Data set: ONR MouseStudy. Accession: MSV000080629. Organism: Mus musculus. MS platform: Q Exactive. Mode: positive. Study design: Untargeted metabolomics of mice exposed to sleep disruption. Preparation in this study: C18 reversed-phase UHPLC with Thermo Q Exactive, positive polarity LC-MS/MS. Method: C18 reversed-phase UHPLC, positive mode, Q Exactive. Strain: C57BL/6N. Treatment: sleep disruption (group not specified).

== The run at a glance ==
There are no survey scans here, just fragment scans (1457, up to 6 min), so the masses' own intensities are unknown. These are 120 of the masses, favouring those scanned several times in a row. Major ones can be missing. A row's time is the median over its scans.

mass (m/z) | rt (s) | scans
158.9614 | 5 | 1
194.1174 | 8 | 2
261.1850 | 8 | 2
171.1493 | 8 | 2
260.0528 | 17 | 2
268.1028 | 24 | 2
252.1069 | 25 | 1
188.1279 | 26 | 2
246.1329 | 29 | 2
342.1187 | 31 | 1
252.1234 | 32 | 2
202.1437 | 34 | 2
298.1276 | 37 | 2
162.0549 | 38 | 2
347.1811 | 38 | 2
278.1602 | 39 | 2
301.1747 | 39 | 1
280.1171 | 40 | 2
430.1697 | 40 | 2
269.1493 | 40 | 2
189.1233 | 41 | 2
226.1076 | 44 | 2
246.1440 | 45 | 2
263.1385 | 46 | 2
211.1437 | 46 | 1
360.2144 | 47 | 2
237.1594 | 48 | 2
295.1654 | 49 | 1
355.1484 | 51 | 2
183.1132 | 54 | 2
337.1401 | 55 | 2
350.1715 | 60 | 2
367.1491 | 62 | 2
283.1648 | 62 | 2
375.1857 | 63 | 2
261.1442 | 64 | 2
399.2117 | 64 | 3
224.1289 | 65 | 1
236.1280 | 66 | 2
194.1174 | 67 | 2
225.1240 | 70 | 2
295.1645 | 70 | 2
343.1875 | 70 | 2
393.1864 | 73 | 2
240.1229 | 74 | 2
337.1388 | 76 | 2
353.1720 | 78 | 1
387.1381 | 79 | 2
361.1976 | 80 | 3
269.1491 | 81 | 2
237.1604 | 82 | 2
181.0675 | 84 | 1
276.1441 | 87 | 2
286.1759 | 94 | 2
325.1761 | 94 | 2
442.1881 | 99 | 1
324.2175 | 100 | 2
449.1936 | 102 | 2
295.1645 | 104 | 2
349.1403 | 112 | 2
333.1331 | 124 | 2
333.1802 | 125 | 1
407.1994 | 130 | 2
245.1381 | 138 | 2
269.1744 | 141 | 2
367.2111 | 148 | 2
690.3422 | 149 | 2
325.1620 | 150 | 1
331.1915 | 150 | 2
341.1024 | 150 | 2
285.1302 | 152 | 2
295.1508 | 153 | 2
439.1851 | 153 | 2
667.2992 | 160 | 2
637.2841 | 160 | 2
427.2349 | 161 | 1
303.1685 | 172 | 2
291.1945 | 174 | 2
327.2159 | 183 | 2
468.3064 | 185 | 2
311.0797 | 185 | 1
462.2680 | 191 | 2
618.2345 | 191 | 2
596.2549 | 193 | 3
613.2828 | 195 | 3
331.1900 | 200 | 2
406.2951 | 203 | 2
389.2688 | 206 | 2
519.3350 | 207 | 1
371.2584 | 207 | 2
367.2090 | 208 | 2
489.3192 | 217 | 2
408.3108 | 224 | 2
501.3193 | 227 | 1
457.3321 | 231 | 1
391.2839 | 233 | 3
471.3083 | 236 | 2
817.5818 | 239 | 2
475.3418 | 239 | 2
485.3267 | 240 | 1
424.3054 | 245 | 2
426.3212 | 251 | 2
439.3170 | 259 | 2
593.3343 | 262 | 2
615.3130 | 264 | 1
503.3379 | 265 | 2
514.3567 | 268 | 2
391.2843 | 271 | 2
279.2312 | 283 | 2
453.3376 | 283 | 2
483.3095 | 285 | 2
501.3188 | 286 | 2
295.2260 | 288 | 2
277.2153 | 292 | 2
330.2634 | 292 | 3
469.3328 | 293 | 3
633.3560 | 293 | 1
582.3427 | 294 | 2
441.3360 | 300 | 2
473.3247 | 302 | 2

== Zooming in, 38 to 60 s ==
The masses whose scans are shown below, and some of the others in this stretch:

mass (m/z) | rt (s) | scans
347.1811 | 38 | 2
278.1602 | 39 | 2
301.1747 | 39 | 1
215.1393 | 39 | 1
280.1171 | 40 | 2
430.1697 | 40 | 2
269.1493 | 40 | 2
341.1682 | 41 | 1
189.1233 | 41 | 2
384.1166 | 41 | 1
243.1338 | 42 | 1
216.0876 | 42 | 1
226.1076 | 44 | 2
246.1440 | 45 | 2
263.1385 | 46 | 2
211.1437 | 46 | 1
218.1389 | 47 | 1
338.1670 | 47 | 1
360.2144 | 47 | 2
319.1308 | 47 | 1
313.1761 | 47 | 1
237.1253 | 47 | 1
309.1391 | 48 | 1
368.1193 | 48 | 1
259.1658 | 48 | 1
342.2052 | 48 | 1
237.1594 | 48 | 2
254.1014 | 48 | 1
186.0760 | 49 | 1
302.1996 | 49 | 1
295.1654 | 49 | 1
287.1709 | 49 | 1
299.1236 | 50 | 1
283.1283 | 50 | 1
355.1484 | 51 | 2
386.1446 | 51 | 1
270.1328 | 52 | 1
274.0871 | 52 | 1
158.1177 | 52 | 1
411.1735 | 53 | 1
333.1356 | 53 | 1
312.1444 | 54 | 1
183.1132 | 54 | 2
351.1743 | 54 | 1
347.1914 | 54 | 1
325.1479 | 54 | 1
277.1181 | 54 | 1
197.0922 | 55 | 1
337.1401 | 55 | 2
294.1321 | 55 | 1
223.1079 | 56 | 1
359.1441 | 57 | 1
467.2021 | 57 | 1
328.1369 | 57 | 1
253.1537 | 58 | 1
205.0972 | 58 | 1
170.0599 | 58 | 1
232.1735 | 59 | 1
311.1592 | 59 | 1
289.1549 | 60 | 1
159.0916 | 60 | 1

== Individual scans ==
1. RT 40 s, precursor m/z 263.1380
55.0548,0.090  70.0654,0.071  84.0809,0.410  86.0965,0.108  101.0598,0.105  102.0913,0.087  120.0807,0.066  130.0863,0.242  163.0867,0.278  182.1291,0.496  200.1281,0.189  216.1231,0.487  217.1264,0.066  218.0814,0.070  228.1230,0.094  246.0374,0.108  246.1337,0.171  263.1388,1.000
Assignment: Tentative composition C14H19N2O3+. A better scan would help confirm this.
Peak formulas, by exact mass:
  263.1388 C14H19N2O3+ (precursor)
  218.0814 C12H12NO3+ (C2H7N lost)
  163.0867 C9H11N2O+
  130.0863 C6H12NO2+
  120.0807 C8H10N+
  102.0913 C5H12NO+
  101.0598 C5H9O2+
  86.0965 C5H12N+
  84.0809 C5H10N+
  70.0654 C4H8N+
  55.0548 C4H7+

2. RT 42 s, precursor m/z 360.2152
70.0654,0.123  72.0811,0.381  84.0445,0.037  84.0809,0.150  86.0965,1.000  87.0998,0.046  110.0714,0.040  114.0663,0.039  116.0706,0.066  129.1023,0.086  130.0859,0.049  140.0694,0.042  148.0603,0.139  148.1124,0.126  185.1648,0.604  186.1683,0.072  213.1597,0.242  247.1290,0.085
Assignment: [M+H]+ of C16H29N3O6; a weak lead is Leu-Val-Glu, CC(C)CC(N)C(=O)NC(C(=O)NC(CCC(=O)O)C(=O)O)C(C)C or something close to it. Likely class: Polypeptides.
Structure candidates for C16H29N3O6 [M+H]+, most likely first:
  Leu-Val-Glu, CC(C)CC(N)C(=O)NC(C(=O)NC(CCC(=O)O)C(=O)O)C(C)C, p=0.08
  Val-Leu-Glu, CC(C)CC(NC(=O)C(N)C(C)C)C(=O)NC(CCC(=O)O)C(=O)O, p=0.06
  other, p=0.86
Peak formulas, by exact mass:
  247.1290 C10H19N2O5+
  213.1597 C11H21N2O2+
  185.1648 C10H21N2O+
  148.1124 C10H14N+
  148.0603 C5H10NO4+
  130.0859 C6H12NO2+
  129.1023 C6H13N2O+
  116.0706 C5H10NO2+
  86.0965 C5H12N+
  84.0809 C5H10N+
  72.0811 C4H10N+
  70.0654 C4H8N+

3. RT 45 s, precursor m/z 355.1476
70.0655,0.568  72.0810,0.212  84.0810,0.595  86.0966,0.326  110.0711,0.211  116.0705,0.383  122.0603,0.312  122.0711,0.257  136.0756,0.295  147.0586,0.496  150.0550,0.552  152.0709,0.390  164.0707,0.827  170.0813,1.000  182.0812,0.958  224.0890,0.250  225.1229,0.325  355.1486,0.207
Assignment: Tentative composition C16H23N2O7+. A better scan would help confirm this.
Peak formulas, by exact mass:
  355.1486 C16H23N2O7+ (precursor)
  225.1229 C11H17N2O3+
  182.0812 C9H12NO3+
  170.0813 C8H12NO3+
  164.0707 C9H10NO2+
  152.0709 C8H10NO2+
  150.0550 C8H8NO2+
  136.0756 C8H10NO+
  122.0603 C7H8NO+
  116.0705 C5H10NO2+
  86.0966 C5H12N+
  84.0810 C5H10N+
  72.0810 C4H10N+
  70.0655 C4H8N+

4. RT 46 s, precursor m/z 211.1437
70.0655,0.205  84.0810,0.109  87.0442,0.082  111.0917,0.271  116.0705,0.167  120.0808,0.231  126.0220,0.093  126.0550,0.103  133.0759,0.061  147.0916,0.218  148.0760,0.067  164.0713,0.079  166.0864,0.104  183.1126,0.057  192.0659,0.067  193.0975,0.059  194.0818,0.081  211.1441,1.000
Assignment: Ion C11H19N2O2+, likely [M+H]+ of C11H18N2O2; structure open.
Peak formulas, by exact mass:
  211.1441 C11H19N2O2+ (precursor)
  183.1126 C9H15N2O2+ (C2H4 lost)
  166.0864 C9H12NO2+ (C2H7N lost)
  148.0760 C9H10NO+
  147.0916 C9H11N2+
  133.0759 C8H9N2+
  126.0550 C6H8NO2+ (C5H11N lost)
  120.0808 C8H10N+ (C3H9NO2 lost)
  116.0705 C5H10NO2+ (C6H9N lost)
  111.0917 C6H11N2+
  87.0442 C4H7O2+
  84.0810 C5H10N+
  70.0655 C4H8N+

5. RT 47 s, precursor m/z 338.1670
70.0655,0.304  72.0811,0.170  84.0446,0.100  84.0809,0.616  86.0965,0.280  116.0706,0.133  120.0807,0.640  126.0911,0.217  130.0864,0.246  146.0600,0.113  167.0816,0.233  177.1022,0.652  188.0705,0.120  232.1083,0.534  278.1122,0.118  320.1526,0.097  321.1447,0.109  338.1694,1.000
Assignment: Low-mass fragments fit 120.0807 C8H10N+, 116.0706 C5H10NO2+, 86.0965 C5H12N+, 84.0809 C5H10N+, 84.0446 C4H6NO+, 72.0811 C4H10N+, 70.0655 C4H8N+. Possible markers: 120.0807 (phenylalanine immonium), 86.0965 (leucine or isoleucine immonium), 84.0809 (lysine or pipecolate immonium).

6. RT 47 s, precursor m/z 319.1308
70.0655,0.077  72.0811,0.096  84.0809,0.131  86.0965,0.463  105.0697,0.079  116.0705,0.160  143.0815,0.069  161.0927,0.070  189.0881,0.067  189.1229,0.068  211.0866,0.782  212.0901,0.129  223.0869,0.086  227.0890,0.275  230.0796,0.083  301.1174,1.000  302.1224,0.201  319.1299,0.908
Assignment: Likely metal adduct ion.

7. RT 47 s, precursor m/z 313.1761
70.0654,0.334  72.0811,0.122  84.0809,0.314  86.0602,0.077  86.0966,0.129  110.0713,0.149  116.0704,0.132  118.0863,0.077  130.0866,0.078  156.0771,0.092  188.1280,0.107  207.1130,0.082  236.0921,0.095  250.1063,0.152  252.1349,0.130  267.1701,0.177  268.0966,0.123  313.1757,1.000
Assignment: Tentative composition C15H25N2O5+. This ion alone may not settle the call.
Peak formulas, by exact mass:
  313.1757 C15H25N2O5+ (precursor)
  267.1701 C14H23N2O3+ (CH2O2 lost)
  252.1349 C14H20O4+•
  250.1063 C13H16NO4+
  236.0921 C12H14NO4+
  207.1130 C11H15N2O2+
  188.1280 C9H18NO3+
  130.0866 C6H12NO2+
  118.0863 C5H12NO2+
  116.0704 C5H10NO2+
  86.0966 C5H12N+
  86.0602 C4H8NO+
  84.0809 C5H10N+
  72.0811 C4H10N+
  70.0654 C4H8N+

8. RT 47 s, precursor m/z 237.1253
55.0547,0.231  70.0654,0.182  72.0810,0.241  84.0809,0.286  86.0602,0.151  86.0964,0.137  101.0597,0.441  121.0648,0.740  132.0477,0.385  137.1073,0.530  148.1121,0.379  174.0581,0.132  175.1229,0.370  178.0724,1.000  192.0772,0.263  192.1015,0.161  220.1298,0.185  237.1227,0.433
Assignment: Ion C12H17N2O3+, likely [M+H]+ of C12H16N2O3; structure open.
Peak formulas, by exact mass:
  237.1227 C12H17N2O3+ (precursor)
  192.1015 C11H14NO2+ (CH3NO lost)
  192.0772 C11H12O3+•
  175.1229 C11H15N2+ (CH2O3 lost)
  148.1121 C10H14N+ (C2H3NO3 lost)
  137.1073 C8H13N2+
  121.0648 C8H9O+
  101.0597 C5H9O2+
  86.0964 C5H12N+
  86.0602 C4H8NO+
  84.0809 C5H10N+
  72.0810 C4H10N+
  70.0654 C4H8N+
  55.0547 C4H7+

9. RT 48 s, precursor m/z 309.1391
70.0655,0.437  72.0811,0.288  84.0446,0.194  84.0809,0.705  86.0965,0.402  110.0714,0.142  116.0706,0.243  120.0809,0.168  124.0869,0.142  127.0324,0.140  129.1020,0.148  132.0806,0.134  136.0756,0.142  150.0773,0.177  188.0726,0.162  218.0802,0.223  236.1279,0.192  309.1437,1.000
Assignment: Low-mass fragments fit 132.0806 C9H10N+, 120.0809 C8H10N+, 116.0706 C5H10NO2+, 86.0965 C5H12N+, 84.0809 C5H10N+, 84.0446 C4H6NO+, 72.0811 C4H10N+, 70.0655 C4H8N+. Possible markers: 120.0809 (phenylalanine immonium), 86.0965 (leucine or isoleucine immonium), 84.0809 (lysine or pipecolate immonium). Formula candidates: C10H21N4O7+, score 0.09.

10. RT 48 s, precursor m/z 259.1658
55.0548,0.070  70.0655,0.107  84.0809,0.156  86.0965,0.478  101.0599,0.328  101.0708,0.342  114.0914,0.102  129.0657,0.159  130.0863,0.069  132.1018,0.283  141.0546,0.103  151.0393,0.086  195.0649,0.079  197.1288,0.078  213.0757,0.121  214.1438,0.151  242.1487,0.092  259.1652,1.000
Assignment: Ion C12H23N2O4+, likely [M+H]+ of C12H22N2O4; structure open. Likely class: Carboxylic acids and derivatives.
Peak formulas, by exact mass:
  259.1652 C12H23N2O4+ (precursor)
  214.1438 C11H20NO3+ (CH3NO lost)
  197.1288 C10H17N2O2+ (C2H6O2 lost)
  141.0546 C7H9O3+
  132.1018 C6H14NO2+
  130.0863 C6H12NO2+
  129.0657 C5H9N2O2+
  114.0914 C6H12NO+
  101.0708 C4H9N2O+
  101.0599 C5H9O2+
  86.0965 C5H12N+
  84.0809 C5H10N+
  70.0655 C4H8N+
  55.0548 C4H7+

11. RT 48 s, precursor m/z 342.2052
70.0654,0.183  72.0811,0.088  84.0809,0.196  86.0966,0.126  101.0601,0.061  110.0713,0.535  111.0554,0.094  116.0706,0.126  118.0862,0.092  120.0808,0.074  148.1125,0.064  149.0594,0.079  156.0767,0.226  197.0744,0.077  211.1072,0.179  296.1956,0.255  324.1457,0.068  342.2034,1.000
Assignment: Low-mass fragments fit 148.1125 C10H14N+, 120.0808 C8H10N+, 118.0862 C5H12NO2+, 116.0706 C5H10NO2+, 111.0554 C5H7N2O+, 101.0601 C5H9O2+, 86.0966 C5H12N+, 84.0809 C5H10N+, 72.0811 C4H10N+, 70.0654 C4H8N+. Possible markers: 86.0966 (leucine or isoleucine immonium), 84.0809 (lysine or pipecolate immonium), 70.0654 (proline immonium).

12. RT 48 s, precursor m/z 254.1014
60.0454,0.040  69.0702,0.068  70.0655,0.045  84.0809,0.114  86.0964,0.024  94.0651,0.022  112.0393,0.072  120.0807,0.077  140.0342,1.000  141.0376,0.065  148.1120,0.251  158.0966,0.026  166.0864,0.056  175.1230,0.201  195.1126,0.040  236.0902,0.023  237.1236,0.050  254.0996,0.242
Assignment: Ion C12H16NO5+, likely [M+H]+ of C12H15NO5; structure open.
Peak formulas, by exact mass:
  254.0996 C12H16NO5+ (precursor)
  166.0864 C9H12NO2+ (C3H4O3 lost)
  148.1120 C10H14N+
  140.0342 C6H6NO3+
  120.0807 C8H10N+
  112.0393 C5H6NO2+
  84.0809 C5H10N+
  70.0655 C4H8N+
  69.0702 C5H9+
  60.0454 C2H6NO+

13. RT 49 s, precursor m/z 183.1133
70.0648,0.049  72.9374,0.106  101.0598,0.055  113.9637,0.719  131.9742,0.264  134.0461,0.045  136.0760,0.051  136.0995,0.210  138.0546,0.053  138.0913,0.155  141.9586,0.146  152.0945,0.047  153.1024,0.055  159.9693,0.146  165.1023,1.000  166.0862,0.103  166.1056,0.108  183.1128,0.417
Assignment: Tentative composition C9H15N2O2+. A better scan would help confirm this.

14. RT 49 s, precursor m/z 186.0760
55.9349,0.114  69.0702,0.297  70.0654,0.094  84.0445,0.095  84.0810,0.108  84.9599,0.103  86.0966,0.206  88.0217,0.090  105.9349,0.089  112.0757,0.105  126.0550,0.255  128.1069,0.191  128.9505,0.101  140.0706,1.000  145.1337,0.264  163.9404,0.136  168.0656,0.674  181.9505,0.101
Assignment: Ion C8H12NO4+, likely [M+H]+ of C8H11NO4; structure open.
Peak formulas, by exact mass:
  168.0656 C8H10NO3+ (H2O lost)
  140.0706 C7H10NO2+ (CH2O2 lost)
  126.0550 C6H8NO2+ (C2H4O2 lost)
  112.0757 C6H10NO+ (C2H2O3 lost)
  86.0966 C5H12N+ (C3O4 lost)
  84.0810 C5H10N+
  84.0445 C4H6NO+
  70.0654 C4H8N+
  69.0702 C5H9+

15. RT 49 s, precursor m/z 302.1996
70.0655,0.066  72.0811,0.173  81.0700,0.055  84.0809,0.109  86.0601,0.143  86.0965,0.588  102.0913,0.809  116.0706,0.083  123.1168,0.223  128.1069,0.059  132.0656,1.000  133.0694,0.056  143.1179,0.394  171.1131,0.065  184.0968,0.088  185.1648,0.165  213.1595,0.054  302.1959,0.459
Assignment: Low-mass fragments fit 123.1168 C9H15+, 86.0965 C5H12N+, 86.0601 C4H8NO+, 84.0809 C5H10N+, 81.0700 C6H9+, 72.0811 C4H10N+, 70.0655 C4H8N+. Possible markers: 86.0965 (leucine or isoleucine immonium).

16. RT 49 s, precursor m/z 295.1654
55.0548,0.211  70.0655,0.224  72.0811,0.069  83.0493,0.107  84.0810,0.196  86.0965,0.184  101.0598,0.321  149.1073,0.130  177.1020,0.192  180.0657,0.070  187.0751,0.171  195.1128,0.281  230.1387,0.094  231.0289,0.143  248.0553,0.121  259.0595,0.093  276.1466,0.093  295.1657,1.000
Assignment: Tentative composition C15H23N2O4+. A better scan would help confirm this.
Peak formulas, by exact mass:
  295.1657 C15H23N2O4+ (precursor)
  276.1466 C15H20N2O3+•
  230.1387 C11H20NO4+ (C4H3N lost)
  195.1128 C10H15N2O2+
  187.0751 C12H11O2+
  180.0657 C9H10NO3+
  177.1020 C10H13N2O+
  149.1073 C9H13N2+
  101.0598 C5H9O2+
  86.0965 C5H12N+
  84.0810 C5H10N+
  83.0493 C5H7O+
  72.0811 C4H10N+
  70.0655 C4H8N+
  55.0548 C4H7+

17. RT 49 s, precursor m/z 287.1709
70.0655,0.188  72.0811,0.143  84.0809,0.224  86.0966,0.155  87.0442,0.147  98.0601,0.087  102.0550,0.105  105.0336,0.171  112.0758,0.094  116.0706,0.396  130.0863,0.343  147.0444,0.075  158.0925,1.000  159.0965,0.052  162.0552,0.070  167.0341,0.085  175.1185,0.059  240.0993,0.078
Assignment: Low-mass fragments fit 116.0706 C5H10NO2+, 102.0550 C4H8NO2+, 87.0442 C4H7O2+, 86.0966 C5H12N+, 84.0809 C5H10N+, 72.0811 C4H10N+, 70.0655 C4H8N+. Possible markers: 86.0966 (leucine or isoleucine immonium), 84.0809 (lysine or pipecolate immonium), 70.0655 (proline immonium). Formula candidates: C12H23N4O4+, score 0.18.

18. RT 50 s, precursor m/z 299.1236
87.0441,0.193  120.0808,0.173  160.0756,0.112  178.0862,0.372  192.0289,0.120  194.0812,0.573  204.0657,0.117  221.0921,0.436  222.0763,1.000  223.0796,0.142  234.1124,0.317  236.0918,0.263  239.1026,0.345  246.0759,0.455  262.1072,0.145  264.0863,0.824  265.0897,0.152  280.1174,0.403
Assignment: The ion is C13H19N2O6+. A better scan would help confirm this.
Peak formulas, by exact mass:
  264.0863 C13H14NO5+ (H2O + NH3 lost)
  246.0759 C13H12NO4+ (2 H2O + NH3 lost)
  239.1026 C11H15N2O4+ (C2H4O2 lost)
  236.0918 C12H14NO4+ (CH5NO2 lost)
  222.0763 C11H12NO4+ (C2H7NO2 lost)
  221.0921 C11H13N2O3+ (C2H6O3 lost)
  204.0657 C11H10NO3+
  194.0812 C10H12NO3+
  178.0862 C10H12NO2+
  160.0756 C10H10NO+
  120.0808 C8H10N+
  87.0441 C4H7O2+

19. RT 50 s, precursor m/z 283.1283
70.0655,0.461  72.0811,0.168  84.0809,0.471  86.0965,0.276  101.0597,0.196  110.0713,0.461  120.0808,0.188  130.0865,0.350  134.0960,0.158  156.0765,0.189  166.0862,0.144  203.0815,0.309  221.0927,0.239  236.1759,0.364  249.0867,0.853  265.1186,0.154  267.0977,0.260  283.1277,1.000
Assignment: Tentative composition C13H19N2O5+.
Peak formulas, by exact mass:
  283.1277 C13H19N2O5+ (precursor)
  267.0977 C12H15N2O5+ (CH4 lost)
  265.1186 C13H17N2O4+ (H2O lost)
  249.0867 C12H13N2O4+
  221.0927 C11H13N2O3+ (C2H6O2 lost)
  203.0815 C11H11N2O2+
  166.0862 C9H12NO2+
  134.0960 C9H12N+
  130.0865 C6H12NO2+
  120.0808 C8H10N+
  101.0597 C5H9O2+
  86.0965 C5H12N+
  84.0809 C5H10N+
  72.0811 C4H10N+
  70.0655 C4H8N+

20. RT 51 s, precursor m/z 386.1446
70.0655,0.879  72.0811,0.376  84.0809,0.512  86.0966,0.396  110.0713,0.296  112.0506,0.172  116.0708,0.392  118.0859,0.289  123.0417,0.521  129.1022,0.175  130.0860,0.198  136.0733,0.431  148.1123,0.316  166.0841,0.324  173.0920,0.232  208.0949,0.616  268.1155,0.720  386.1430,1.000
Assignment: Low-mass fragments fit 148.1123 C10H14N+, 118.0859 C5H12NO2+, 116.0708 C5H10NO2+, 86.0966 C5H12N+, 84.0809 C5H10N+, 72.0811 C4H10N+, 70.0655 C4H8N+. Possible markers: 86.0966 (leucine or isoleucine immonium), 84.0809 (lysine or pipecolate immonium), 70.0655 (proline immonium).

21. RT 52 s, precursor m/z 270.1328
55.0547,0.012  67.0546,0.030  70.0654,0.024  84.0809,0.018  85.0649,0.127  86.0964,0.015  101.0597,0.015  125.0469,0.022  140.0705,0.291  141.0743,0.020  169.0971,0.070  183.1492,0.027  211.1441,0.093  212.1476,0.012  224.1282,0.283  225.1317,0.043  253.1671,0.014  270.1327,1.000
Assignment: Mass differences fit CH2O2 to 224.1282, C8H13NO5 to 67.0546. Formula candidates: C13H20NO5+, score 0.70. If right, neutral C13H19NO5, [M+H]+. Under C13H20NO5+: assigned product ions: 224.1282 C12H18NO3+, 140.0705 C7H10NO2+, 101.0597 C5H9O2+, 86.0964 C5H12N+, 85.0649 C5H9O+, 84.0809 C5H10N+, 70.0654 C4H8N+, 67.0546 C5H7+, 55.0547 C4H7+.

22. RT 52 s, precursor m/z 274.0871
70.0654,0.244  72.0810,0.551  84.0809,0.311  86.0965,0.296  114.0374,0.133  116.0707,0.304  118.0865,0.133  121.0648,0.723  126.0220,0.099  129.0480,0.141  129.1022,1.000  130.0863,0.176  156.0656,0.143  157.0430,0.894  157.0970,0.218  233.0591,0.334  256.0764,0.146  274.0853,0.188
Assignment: Mass differences fit H2O to 256.0764. Low-mass fragments fit 118.0865 C5H12NO2+, 116.0707 C5H10NO2+, 86.0965 C5H12N+, 84.0809 C5H10N+, 72.0810 C4H10N+, 70.0654 C4H8N+. Possible markers: 86.0965 (leucine or isoleucine immonium), 84.0809 (lysine or pipecolate immonium), 70.0654 (proline immonium). Formula candidates: C10H16N3O4S+, score 0.49.

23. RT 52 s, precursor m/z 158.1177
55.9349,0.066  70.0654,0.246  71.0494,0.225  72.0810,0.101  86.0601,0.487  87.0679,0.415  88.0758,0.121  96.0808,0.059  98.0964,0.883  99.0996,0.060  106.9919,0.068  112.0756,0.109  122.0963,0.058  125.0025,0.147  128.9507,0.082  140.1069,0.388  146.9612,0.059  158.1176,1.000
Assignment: The ion is C8H16NO2+.
Peak formulas, by exact mass:
  158.1176 C8H16NO2+ (precursor)
  140.1069 C8H14NO+ (H2O lost)
  122.0963 C8H12N+ (2 H2O lost)
  112.0756 C6H10NO+ (C2H6O lost)
  98.0964 C6H12N+ (C2H4O2 lost)
  96.0808 C6H10N+ (C2H6O2 lost)
  88.0758 C4H10NO+ (C4H6O lost)
  86.0601 C4H8NO+ (C4H8O lost)
  72.0810 C4H10N+ (C4H6O2 lost)
  71.0494 C4H7O+ (C4H9NO lost)
  70.0654 C4H8N+ (C4H8O2 lost)

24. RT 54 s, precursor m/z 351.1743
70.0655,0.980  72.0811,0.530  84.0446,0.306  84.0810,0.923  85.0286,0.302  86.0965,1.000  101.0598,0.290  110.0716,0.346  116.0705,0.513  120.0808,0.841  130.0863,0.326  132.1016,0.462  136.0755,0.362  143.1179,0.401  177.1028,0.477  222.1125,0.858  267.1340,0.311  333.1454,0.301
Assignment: Ion C14H27N2O8+, likely [M+H]+ of C14H26N2O8; structure open. Likely class: Carboxylic acids and derivatives.
Peak formulas, by exact mass:
  267.1340 C13H19N2O4+
  222.1125 C12H16NO3+
  177.1028 C10H13N2O+
  143.1179 C7H15N2O+
  136.0755 C8H10NO+
  132.1016 C6H14NO2+
  130.0863 C6H12NO2+
  120.0808 C8H10N+
  116.0705 C5H10NO2+
  101.0598 C5H9O2+
  86.0965 C5H12N+
  85.0286 C4H5O2+
  84.0810 C5H10N+
  84.0446 C4H6NO+
  72.0811 C4H10N+
  70.0655 C4H8N+

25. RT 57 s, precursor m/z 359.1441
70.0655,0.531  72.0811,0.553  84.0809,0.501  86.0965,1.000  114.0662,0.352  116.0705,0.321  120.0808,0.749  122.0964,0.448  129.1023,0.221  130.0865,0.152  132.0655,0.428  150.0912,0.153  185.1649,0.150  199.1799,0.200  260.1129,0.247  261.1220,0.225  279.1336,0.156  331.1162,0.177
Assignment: Low-mass fragments fit 132.0655 C5H10NO3+, 122.0964 C8H12N+, 120.0808 C8H10N+, 116.0705 C5H10NO2+, 86.0965 C5H12N+, 84.0809 C5H10N+, 72.0811 C4H10N+, 70.0655 C4H8N+. Possible markers: 120.0808 (phenylalanine immonium), 86.0965 (leucine or isoleucine immonium), 84.0809 (lysine or pipecolate immonium). Formula candidates: C15H23N2O8+, score 0.29.

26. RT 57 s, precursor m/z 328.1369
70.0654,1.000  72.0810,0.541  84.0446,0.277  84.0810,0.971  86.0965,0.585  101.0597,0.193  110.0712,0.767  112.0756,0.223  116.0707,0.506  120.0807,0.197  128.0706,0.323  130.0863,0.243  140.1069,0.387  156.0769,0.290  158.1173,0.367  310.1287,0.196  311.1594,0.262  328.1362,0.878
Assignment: Low-mass fragments fit 120.0807 C8H10N+, 116.0707 C5H10NO2+, 86.0965 C5H12N+, 84.0810 C5H10N+, 84.0446 C4H6NO+, 72.0810 C4H10N+, 70.0654 C4H8N+. Possible markers: 120.0807 (phenylalanine immonium), 86.0965 (leucine or isoleucine immonium), 84.0810 (lysine or pipecolate immonium). Formula candidates: C13H23NNaO7+, score 0.33.

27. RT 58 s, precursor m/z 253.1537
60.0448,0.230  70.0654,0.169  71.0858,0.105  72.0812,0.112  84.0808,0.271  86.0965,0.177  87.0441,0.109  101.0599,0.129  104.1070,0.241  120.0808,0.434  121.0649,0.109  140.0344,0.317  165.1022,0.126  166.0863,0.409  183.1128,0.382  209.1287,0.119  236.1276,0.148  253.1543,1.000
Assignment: Tentative composition C13H21N2O3+.
Structure candidates, most likely first:
  NCCCCNC(Cc1ccc(O)cc1)C(=O)O as [M+H]+, p=0.10
  Phe-C4:0, CCCC(=O)NC(Cc1ccccc1)C(=O)O as [M+NH4]+, p=0.05
  other, p=0.85
Peak formulas, by exact mass:
  253.1543 C13H21N2O3+ (precursor)
  236.1276 C13H18NO3+ (NH3 lost)
  209.1287 C11H17N2O2+ (C2H4O lost)
  183.1128 C9H15N2O2+ (C4H6O lost)
  166.0863 C9H12NO2+ (C4H9NO lost)
  165.1022 C9H13N2O+ (C4H8O2 lost)
  140.0344 C6H6NO3+
  121.0649 C8H9O+
  120.0808 C8H10N+
  104.1070 C5H14NO+
  101.0599 C5H9O2+
  87.0441 C4H7O2+
  86.0965 C5H12N+
  84.0808 C5H10N+
  72.0812 C4H10N+
  71.0858 C5H11+
  70.0654 C4H8N+
  60.0448 C2H6NO+

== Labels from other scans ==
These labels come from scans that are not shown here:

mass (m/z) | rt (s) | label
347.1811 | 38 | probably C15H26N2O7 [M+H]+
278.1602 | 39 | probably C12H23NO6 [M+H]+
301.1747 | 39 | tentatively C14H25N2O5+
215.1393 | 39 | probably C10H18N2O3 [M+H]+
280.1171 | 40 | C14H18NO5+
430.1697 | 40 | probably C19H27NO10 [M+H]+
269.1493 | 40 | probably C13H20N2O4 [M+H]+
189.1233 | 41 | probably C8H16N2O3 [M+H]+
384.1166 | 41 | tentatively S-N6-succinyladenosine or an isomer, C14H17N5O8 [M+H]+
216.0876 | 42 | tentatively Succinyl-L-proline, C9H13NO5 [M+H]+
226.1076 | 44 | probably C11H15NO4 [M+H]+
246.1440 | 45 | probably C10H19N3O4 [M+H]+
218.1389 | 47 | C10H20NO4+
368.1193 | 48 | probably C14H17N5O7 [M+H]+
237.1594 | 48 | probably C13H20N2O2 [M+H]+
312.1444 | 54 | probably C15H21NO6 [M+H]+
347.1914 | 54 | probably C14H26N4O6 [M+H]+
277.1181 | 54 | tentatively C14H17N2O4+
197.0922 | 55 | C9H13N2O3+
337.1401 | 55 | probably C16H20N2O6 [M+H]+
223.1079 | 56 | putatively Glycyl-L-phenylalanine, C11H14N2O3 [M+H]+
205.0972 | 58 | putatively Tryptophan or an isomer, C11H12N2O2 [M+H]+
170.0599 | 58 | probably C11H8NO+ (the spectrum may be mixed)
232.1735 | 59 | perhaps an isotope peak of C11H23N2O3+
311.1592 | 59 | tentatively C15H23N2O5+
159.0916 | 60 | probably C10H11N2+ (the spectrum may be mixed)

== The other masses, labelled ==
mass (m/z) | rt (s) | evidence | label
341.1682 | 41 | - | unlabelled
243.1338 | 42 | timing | probably [M+NH4]+ of the molecule that gives 226.1076 (C11H15NO4)
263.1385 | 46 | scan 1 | tentatively C14H19N2O3+
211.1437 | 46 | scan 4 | probably C11H18N2O2 [M+H]+
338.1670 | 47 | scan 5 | unlabelled
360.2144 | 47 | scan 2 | tentatively Leu-Val-Glu or an isomer, C16H29N3O6 [M+H]+
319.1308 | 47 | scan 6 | probably a metal adduct ion
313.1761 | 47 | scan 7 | tentatively C15H25N2O5+
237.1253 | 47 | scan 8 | probably C12H16N2O3 [M+H]+
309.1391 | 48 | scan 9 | unlabelled
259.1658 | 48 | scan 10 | probably C12H22N2O4 [M+H]+
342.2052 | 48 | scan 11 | unlabelled
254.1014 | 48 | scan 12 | probably C12H15NO5 [M+H]+
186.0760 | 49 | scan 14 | probably C8H11NO4 [M+H]+
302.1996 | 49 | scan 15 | unlabelled
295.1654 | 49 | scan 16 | tentatively C15H23N2O4+
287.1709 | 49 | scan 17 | unlabelled
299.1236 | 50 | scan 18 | probably C13H19N2O6+
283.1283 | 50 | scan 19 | tentatively C13H19N2O5+
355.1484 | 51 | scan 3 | tentatively C16H23N2O7+
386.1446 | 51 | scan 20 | unlabelled
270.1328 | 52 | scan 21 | unlabelled
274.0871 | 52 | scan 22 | unlabelled
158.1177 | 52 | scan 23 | C8H16NO2+
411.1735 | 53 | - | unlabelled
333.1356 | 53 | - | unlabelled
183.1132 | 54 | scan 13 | tentatively C9H15N2O2+
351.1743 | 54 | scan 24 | probably C14H26N2O8 [M+H]+
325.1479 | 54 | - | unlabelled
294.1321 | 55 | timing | probably [M+H-H2O]+ of the molecule that gives 312.1444 (C15H21NO6)
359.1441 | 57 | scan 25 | unlabelled
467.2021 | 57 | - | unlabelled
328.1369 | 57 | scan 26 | unlabelled
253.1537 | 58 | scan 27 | tentatively C13H21N2O3+
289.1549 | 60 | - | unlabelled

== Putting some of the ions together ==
- At 44 s, 2 masses probably come from one molecule, C11H15NO4: 226.1076 [M+H]+ and 243.1338 [M+NH4]+.
- At 54 s, 2 masses probably come from one molecule, C15H21NO6: 312.1444 [M+H]+ and 294.1321 [M+H-H2O]+.